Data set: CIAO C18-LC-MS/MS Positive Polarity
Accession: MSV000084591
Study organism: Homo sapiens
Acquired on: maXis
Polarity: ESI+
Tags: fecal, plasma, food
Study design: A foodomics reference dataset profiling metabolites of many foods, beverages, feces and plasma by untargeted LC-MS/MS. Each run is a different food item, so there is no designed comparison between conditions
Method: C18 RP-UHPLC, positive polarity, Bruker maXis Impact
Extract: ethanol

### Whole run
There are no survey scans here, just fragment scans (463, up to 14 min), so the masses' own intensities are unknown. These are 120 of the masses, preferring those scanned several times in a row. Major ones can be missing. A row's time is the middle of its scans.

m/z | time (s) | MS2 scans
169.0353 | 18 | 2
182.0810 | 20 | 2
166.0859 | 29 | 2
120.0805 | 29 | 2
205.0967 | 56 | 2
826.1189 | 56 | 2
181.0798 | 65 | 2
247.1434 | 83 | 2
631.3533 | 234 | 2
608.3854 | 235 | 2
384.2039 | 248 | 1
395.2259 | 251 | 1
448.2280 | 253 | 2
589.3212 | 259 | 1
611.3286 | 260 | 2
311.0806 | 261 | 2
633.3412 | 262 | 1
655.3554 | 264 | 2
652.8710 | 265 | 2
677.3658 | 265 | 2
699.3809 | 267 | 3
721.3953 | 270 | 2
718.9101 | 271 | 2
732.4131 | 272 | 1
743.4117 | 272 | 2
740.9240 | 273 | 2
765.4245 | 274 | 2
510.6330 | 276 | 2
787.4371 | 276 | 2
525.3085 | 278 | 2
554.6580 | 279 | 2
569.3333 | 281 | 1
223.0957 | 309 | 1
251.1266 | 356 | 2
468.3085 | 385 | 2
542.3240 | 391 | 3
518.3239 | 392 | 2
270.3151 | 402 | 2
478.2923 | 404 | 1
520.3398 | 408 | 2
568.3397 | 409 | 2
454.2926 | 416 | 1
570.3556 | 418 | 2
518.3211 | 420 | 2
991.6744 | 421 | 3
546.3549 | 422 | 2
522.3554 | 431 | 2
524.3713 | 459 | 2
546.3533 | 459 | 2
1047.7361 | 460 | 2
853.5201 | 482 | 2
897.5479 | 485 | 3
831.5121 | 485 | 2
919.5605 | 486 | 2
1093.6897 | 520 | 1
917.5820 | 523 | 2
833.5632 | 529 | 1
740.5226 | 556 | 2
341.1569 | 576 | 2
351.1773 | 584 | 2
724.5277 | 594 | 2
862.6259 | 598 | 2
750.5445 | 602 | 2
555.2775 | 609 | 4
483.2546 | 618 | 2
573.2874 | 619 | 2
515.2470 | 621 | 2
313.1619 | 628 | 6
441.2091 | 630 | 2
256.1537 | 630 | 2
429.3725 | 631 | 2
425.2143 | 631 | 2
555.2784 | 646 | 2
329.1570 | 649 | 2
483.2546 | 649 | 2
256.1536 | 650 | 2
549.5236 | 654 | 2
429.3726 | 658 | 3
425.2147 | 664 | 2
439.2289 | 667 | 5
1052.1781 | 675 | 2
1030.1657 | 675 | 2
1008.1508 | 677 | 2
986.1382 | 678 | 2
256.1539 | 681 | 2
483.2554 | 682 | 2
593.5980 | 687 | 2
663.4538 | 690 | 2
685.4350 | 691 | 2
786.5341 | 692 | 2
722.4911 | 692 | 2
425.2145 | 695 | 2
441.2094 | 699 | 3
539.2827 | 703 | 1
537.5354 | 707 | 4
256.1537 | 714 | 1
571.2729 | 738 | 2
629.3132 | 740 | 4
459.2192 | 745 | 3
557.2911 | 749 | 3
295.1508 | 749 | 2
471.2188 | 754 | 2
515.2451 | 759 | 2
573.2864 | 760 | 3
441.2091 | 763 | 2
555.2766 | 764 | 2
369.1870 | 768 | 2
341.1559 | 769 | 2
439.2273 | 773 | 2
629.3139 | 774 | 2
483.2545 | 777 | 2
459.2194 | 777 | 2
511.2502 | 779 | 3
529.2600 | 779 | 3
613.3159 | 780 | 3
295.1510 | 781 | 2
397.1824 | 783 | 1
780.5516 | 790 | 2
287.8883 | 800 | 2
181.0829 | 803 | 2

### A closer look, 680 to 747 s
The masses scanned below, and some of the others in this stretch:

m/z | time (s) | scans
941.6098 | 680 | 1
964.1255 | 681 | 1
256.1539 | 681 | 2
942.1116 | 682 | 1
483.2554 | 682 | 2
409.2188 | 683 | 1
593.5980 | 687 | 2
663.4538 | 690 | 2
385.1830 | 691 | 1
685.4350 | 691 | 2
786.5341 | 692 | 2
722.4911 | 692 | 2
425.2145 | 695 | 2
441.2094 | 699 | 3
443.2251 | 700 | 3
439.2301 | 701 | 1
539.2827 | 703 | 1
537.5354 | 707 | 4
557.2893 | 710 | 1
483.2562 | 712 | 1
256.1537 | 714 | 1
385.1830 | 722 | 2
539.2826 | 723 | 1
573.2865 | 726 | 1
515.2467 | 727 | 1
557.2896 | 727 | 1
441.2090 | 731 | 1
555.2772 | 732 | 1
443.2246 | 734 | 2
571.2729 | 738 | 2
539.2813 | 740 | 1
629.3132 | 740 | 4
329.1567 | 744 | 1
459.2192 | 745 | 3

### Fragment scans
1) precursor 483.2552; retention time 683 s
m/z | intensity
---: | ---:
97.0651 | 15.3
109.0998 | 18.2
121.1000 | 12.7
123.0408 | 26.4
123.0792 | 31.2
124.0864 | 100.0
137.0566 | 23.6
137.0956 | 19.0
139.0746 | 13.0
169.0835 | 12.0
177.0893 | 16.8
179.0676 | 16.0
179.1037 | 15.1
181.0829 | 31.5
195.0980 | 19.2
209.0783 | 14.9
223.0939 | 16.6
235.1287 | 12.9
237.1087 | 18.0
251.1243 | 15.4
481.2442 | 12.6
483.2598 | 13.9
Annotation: Fragments with one fitting formula: 124.0864 C6H10N3+, 121.1000 C9H13+, 97.0651 C6H9O+.

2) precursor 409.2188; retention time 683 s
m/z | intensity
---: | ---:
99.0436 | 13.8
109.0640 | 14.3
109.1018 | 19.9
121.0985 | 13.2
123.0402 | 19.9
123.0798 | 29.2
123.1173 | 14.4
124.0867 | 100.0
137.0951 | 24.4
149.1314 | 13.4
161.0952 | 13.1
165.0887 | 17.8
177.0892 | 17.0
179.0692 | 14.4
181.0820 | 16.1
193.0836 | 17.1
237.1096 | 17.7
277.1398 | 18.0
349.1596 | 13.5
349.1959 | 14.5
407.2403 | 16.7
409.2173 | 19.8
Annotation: Neutral losses: C2H4O2 to 349.1959. Fragments with one fitting formula: 149.1314 C11H17+, 123.1173 C9H15+, 109.1018 C8H13+.

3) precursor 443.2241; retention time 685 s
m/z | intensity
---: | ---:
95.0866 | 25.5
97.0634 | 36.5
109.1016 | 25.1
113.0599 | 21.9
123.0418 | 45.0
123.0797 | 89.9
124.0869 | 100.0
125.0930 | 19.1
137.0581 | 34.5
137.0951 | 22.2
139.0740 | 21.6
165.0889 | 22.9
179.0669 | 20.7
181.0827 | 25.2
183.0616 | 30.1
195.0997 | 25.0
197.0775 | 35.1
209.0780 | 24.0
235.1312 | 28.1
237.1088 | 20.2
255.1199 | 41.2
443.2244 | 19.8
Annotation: Fragments with one fitting formula: 113.0599 C6H9O2+, 109.1016 C8H13+.

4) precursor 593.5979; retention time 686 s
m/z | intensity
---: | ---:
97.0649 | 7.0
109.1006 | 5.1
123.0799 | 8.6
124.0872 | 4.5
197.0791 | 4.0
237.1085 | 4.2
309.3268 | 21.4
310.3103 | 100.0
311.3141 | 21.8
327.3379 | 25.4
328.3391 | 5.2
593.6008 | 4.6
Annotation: [M+H]+ of C38H76N2O2; probably CCCCCCCCCCCCCCCCCC(=O)NCCNC(=O)CCCCCCCCCCCCCCCCC or a near isomer. Class: Fatty Acyls.
Peak assignments: m/z 593.6008 C38H77N2O2+ (precursor); m/z 327.3379 C20H43N2O+; m/z 310.3103 C20H40NO+; m/z 309.3268 C20H41N2+; m/z 109.1006 C8H13+; m/z 97.0649 C6H9O+

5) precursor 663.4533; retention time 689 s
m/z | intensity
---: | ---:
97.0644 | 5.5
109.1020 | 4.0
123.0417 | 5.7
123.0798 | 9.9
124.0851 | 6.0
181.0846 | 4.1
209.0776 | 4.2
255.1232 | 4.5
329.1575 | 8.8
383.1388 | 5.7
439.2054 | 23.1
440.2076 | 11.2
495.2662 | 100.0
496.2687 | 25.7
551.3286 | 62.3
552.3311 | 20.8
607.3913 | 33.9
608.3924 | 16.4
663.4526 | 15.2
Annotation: [M+H]+ of C42H63O4P, probably Tris(2,4-di-tert-butylphenyl)phosphate, CC(C)(C)c1ccc(OP(=O)(Oc2ccc(C(C)(C)C)cc2C(C)(C)C)Oc2ccc(C(C)(C)C)cc2C(C)(C)C)c(C(C)(C)C)c1. Class: Organic phosphoric acids and derivatives.
Peak assignments: m/z 663.4526 C42H64O4P+ (precursor); m/z 607.3913 C38H56O4P+ (C4H8 lost); m/z 551.3286 C34H48O4P+; m/z 495.2662 C30H40O4P+; m/z 383.1388 C22H24O4P+; m/z 97.0644 C6H9O+
Structure candidates for C42H63O4P [M+H]+, most likely first: Tris(2,4-di-tert-butylphenyl)phosphate, CC(C)(C)c1ccc(OP(=O)(Oc2ccc(C(C)(C)C)cc2C(C)(C)C)Oc2ccc(C(C)(C)C)cc2C(C)(C)C)c(C(C)(C)C)c1: 81%; none of these: 19%

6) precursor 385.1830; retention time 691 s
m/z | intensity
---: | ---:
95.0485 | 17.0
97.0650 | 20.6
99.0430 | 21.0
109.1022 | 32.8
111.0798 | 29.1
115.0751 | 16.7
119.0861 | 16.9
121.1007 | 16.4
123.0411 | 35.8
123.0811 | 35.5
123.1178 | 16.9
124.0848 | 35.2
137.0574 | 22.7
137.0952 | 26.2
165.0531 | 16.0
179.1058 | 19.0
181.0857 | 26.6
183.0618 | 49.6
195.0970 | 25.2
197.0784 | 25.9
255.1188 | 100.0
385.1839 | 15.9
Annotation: Fragments with one fitting formula: 121.1007 C9H13+, 119.0861 C9H11+, 97.0650 C6H9O+. Formula candidates: C17H30NaO8+, score 0.18.

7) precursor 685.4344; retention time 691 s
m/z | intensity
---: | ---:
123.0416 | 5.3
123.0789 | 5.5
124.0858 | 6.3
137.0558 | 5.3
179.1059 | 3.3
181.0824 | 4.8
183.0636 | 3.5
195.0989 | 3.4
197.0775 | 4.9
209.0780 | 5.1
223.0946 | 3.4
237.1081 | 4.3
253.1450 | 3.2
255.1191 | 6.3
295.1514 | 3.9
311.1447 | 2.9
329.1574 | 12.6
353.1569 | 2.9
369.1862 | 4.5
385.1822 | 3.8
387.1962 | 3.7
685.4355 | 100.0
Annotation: Appears at about the same time as scan 5, and the two masses fit one molecule, C42H63O4P, as [M+H]+ there and [M+Na]+ here. Going by this scan only: Fragments with one fitting formula: 124.0858 C6H10N3+.

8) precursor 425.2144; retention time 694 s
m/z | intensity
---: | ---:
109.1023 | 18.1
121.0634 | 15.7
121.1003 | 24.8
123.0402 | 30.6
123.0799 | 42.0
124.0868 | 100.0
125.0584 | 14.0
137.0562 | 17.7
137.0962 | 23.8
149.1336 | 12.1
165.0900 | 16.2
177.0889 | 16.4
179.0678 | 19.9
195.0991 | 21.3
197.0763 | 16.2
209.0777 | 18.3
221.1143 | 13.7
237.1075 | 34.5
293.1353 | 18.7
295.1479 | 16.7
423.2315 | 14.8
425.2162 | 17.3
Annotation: Ion C20H34NaO8+, likely [M+Na]+ of C20H34O8; structure open. A better scan would help confirm this.
Peak assignments: m/z 425.2162 C20H34NaO8+ (precursor); m/z 293.1353 C14H22NaO5+; m/z 221.1143 C11H18NaO3+; m/z 179.0678 C8H12NaO3+; m/z 177.0889 C9H14NaO2+; m/z 165.0900 C10H13O2+; m/z 137.0962 C9H13O+; m/z 125.0584 C7H9O2+; m/z 121.1003 C9H13+

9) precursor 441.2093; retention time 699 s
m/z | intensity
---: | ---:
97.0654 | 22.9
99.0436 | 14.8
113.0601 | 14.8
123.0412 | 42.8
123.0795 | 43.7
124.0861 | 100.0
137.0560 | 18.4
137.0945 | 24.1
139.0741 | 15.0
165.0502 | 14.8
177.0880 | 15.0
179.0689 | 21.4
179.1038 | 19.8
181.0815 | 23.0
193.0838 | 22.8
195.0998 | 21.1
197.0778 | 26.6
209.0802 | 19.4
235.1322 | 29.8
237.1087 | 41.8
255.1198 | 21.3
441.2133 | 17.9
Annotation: Fragments with one fitting formula: 124.0861 C6H10N3+, 113.0601 C6H9O2+, 97.0654 C6H9O+.

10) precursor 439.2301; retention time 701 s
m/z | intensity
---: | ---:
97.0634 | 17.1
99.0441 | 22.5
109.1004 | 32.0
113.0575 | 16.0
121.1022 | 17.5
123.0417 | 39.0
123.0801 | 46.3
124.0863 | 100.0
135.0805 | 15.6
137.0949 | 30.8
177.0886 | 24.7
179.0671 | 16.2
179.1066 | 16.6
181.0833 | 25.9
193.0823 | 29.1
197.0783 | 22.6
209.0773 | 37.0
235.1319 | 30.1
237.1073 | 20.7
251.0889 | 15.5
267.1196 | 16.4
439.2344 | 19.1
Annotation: Fragments with one fitting formula: 135.0805 C9H11O+, 124.0863 C6H10N3+, 109.1004 C8H13+, 99.0441 C5H7O2+. Formula candidates: C19H31N6O6+, score 0.11.

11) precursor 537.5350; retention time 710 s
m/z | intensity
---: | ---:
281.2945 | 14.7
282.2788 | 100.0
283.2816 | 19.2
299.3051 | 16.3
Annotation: [M+H]+ of C34H68N2O2; a weak lead is N-[2-(hexadecanoylamino)ethyl]hexadecanamide, CCCCCCCCCCCCCCCC(=O)NCCNC(=O)CCCCCCCCCCCCCCC or something close to it. Class: Fatty Acyls.
Peak assignments: m/z 299.3051 C18H39N2O+; m/z 282.2788 C18H36NO+; m/z 281.2945 C18H37N2+

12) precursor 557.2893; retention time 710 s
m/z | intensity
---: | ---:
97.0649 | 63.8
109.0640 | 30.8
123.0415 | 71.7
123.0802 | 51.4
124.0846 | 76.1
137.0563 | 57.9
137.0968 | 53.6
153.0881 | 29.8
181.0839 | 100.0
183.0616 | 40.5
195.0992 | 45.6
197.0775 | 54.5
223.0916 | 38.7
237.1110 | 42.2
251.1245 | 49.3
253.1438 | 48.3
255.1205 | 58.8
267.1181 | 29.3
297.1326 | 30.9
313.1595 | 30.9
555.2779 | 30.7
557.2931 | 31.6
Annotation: Fragments with one fitting formula: 97.0649 C6H9O+.

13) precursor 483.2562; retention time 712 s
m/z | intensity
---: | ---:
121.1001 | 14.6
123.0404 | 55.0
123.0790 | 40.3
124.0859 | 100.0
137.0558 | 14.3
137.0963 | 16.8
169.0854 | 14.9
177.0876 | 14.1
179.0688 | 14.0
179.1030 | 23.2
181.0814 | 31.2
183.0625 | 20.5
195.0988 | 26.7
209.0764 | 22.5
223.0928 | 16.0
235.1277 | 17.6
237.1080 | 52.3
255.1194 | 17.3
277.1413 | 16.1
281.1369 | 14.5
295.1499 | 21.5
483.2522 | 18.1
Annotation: Fragments with one fitting formula: 137.0963 C9H13O+, 124.0859 C6H10N3+, 121.1001 C9H13+. Formula candidates: C21H35N6O7+, score 0.09.

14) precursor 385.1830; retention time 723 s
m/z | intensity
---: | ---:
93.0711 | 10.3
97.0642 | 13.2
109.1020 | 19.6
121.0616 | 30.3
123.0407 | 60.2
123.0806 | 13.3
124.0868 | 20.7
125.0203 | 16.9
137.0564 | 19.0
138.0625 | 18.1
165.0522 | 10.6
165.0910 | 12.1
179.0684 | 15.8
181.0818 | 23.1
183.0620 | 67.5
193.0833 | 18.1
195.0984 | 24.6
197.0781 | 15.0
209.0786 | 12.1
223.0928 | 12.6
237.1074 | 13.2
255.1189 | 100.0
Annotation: Not annotated.

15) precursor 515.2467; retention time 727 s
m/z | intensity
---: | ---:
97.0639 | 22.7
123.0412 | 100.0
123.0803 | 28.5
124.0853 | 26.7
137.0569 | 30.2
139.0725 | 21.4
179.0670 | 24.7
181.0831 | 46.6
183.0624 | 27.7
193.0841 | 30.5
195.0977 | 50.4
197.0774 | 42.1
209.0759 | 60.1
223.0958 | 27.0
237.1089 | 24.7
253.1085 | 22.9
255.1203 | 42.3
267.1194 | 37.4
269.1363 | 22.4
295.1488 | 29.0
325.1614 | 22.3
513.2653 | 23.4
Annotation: Ion formula probably C21H35N6O9+. This spectrum alone may not be enough to confirm it.
Peak assignments: m/z 295.1488 C11H23N2O7+; m/z 253.1085 C14H13N4O+; m/z 223.0958 C12H15O4+; m/z 193.0841 C9H11N3O2+•; m/z 179.0670 C6H7N6O+; m/z 97.0639 C6H9O+

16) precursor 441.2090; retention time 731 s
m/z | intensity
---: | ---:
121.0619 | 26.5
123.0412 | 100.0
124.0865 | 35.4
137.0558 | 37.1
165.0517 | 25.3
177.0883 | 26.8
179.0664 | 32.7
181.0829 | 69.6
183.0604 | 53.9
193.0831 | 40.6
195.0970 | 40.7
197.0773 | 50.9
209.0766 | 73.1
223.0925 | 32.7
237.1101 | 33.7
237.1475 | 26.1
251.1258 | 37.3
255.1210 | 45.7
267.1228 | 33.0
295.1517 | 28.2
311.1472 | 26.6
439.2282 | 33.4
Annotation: Ion C20H34NaO9+, likely [M+Na]+ of C20H34O9; structure open. A better scan would help confirm this.
Peak assignments: m/z 295.1517 C14H24NaO5+; m/z 267.1228 C14H19O5+; m/z 237.1475 C14H21O3+; m/z 223.0925 C10H16NaO4+; m/z 193.0831 C9H14NaO3+; m/z 179.0664 C8H12NaO3+; m/z 177.0883 C9H14NaO2+; m/z 165.0517 C7H10NaO3+; m/z 121.0619 C6H10NaO+

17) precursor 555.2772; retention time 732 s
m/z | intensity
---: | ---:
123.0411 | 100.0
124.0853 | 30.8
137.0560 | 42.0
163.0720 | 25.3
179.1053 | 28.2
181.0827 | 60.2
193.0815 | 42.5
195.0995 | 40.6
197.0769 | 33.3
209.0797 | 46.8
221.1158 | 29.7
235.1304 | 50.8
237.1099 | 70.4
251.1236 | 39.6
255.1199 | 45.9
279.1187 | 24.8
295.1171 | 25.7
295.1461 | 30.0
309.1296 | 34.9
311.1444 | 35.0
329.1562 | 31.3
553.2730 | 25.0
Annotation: Formula candidates: C26H44NaO11+, score 0.18.

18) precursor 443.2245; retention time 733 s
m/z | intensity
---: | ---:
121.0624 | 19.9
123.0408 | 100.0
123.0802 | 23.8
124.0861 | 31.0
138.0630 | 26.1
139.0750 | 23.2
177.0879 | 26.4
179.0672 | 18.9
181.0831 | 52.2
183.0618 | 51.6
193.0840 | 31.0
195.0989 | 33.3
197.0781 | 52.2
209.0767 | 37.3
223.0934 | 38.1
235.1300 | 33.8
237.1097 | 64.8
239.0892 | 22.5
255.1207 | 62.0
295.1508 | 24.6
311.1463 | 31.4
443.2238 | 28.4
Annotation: Ion formula probably C20H36NaO9+. A better scan would help confirm this.
Peak assignments: m/z 443.2238 C20H36NaO9+ (precursor); m/z 311.1463 C14H24NaO6+; m/z 295.1508 C14H24NaO5+; m/z 239.0892 C10H16NaO5+; m/z 235.1300 C12H20NaO3+; m/z 223.0934 C10H16NaO4+; m/z 193.0840 C9H14NaO3+; m/z 183.0618 C7H12NaO4+; m/z 179.0672 C8H12NaO3+; m/z 177.0879 C9H14NaO2+; m/z 139.0750 C8H11O2+; m/z 121.0624 C6H10NaO+

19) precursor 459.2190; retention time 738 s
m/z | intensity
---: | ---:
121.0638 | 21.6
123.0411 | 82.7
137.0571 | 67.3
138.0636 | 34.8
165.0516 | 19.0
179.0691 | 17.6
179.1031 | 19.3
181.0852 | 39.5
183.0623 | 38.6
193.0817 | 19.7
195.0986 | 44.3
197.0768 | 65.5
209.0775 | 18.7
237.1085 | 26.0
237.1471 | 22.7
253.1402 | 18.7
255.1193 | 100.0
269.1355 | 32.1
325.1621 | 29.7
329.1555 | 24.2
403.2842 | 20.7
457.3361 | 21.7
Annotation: Ion formula probably C20H36NaO10+. This ion alone may not settle the call.
Peak assignments: m/z 329.1555 C14H26NaO7+; m/z 269.1355 C12H22NaO5+; m/z 253.1402 C12H22NaO4+; m/z 237.1471 C14H21O3+; m/z 183.0623 C7H12NaO4+; m/z 179.1031 C9H16NaO2+; m/z 179.0691 C10H11O3+; m/z 165.0516 C7H10NaO3+; m/z 121.0638 C8H9O+

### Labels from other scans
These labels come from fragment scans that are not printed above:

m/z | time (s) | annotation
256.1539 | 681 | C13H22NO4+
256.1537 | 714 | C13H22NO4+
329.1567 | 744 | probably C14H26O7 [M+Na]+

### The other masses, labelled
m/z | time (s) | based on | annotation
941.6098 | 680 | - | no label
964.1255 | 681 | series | likely a PEG-type polymer or detergent, one of a series 44.026 Da apart in neutral mass
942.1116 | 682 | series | likely a PEG-type polymer or detergent, one of a series 44.026 Da apart in neutral mass
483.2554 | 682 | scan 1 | no label
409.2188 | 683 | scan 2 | no label
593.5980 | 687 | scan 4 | likely CCCCCCCCCCCCCCCCCC(=O)NCCNC(=O)CCCCCCCCCCCCCCCCC or an isomer, C38H76N2O2 [M+H]+, usually a lab contaminant
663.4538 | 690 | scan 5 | likely Tris(2,4-di-tert-butylphenyl)phosphate, C42H63O4P [M+H]+, usually a lab contaminant
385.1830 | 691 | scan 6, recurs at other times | no label (perhaps background, or a peak's tail)
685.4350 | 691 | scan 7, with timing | probably [M+Na]+ of the molecule that gives 663.4538 (likely Tris(2,4-di-tert-butylphenyl)phosphate), usually a lab contaminant
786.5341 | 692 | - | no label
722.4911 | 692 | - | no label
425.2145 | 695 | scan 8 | probably C20H34O8 [M+Na]+
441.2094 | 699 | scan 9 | no label
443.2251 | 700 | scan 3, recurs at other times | no label (perhaps background, or a peak's tail)
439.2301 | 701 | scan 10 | no label
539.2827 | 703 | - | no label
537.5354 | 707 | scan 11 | tentatively N-[2-(hexadecanoylamino)ethyl]hexadecanamide or an isomer, C34H68N2O2 [M+H]+, usually a lab contaminant
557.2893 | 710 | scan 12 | no label
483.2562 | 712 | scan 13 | no label
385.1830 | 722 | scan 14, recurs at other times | no label (perhaps background, or a peak's tail)
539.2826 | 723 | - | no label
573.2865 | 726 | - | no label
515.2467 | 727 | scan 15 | tentatively C21H35N6O9+
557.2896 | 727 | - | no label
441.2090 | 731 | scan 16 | probably C20H34O9 [M+Na]+
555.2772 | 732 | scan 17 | no label
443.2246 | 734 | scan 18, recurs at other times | tentatively C20H36NaO9+ (perhaps background, or a peak's tail)
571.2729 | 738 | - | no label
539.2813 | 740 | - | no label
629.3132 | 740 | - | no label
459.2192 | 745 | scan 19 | tentatively C20H36NaO10+

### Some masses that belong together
- At 690 s, 2 masses probably come from one molecule, likely Tris(2,4-di-tert-butylphenyl)phosphate (C42H63O4P), usually a lab contaminant: 663.4538 [M+H]+ and 685.4350 [M+Na]+.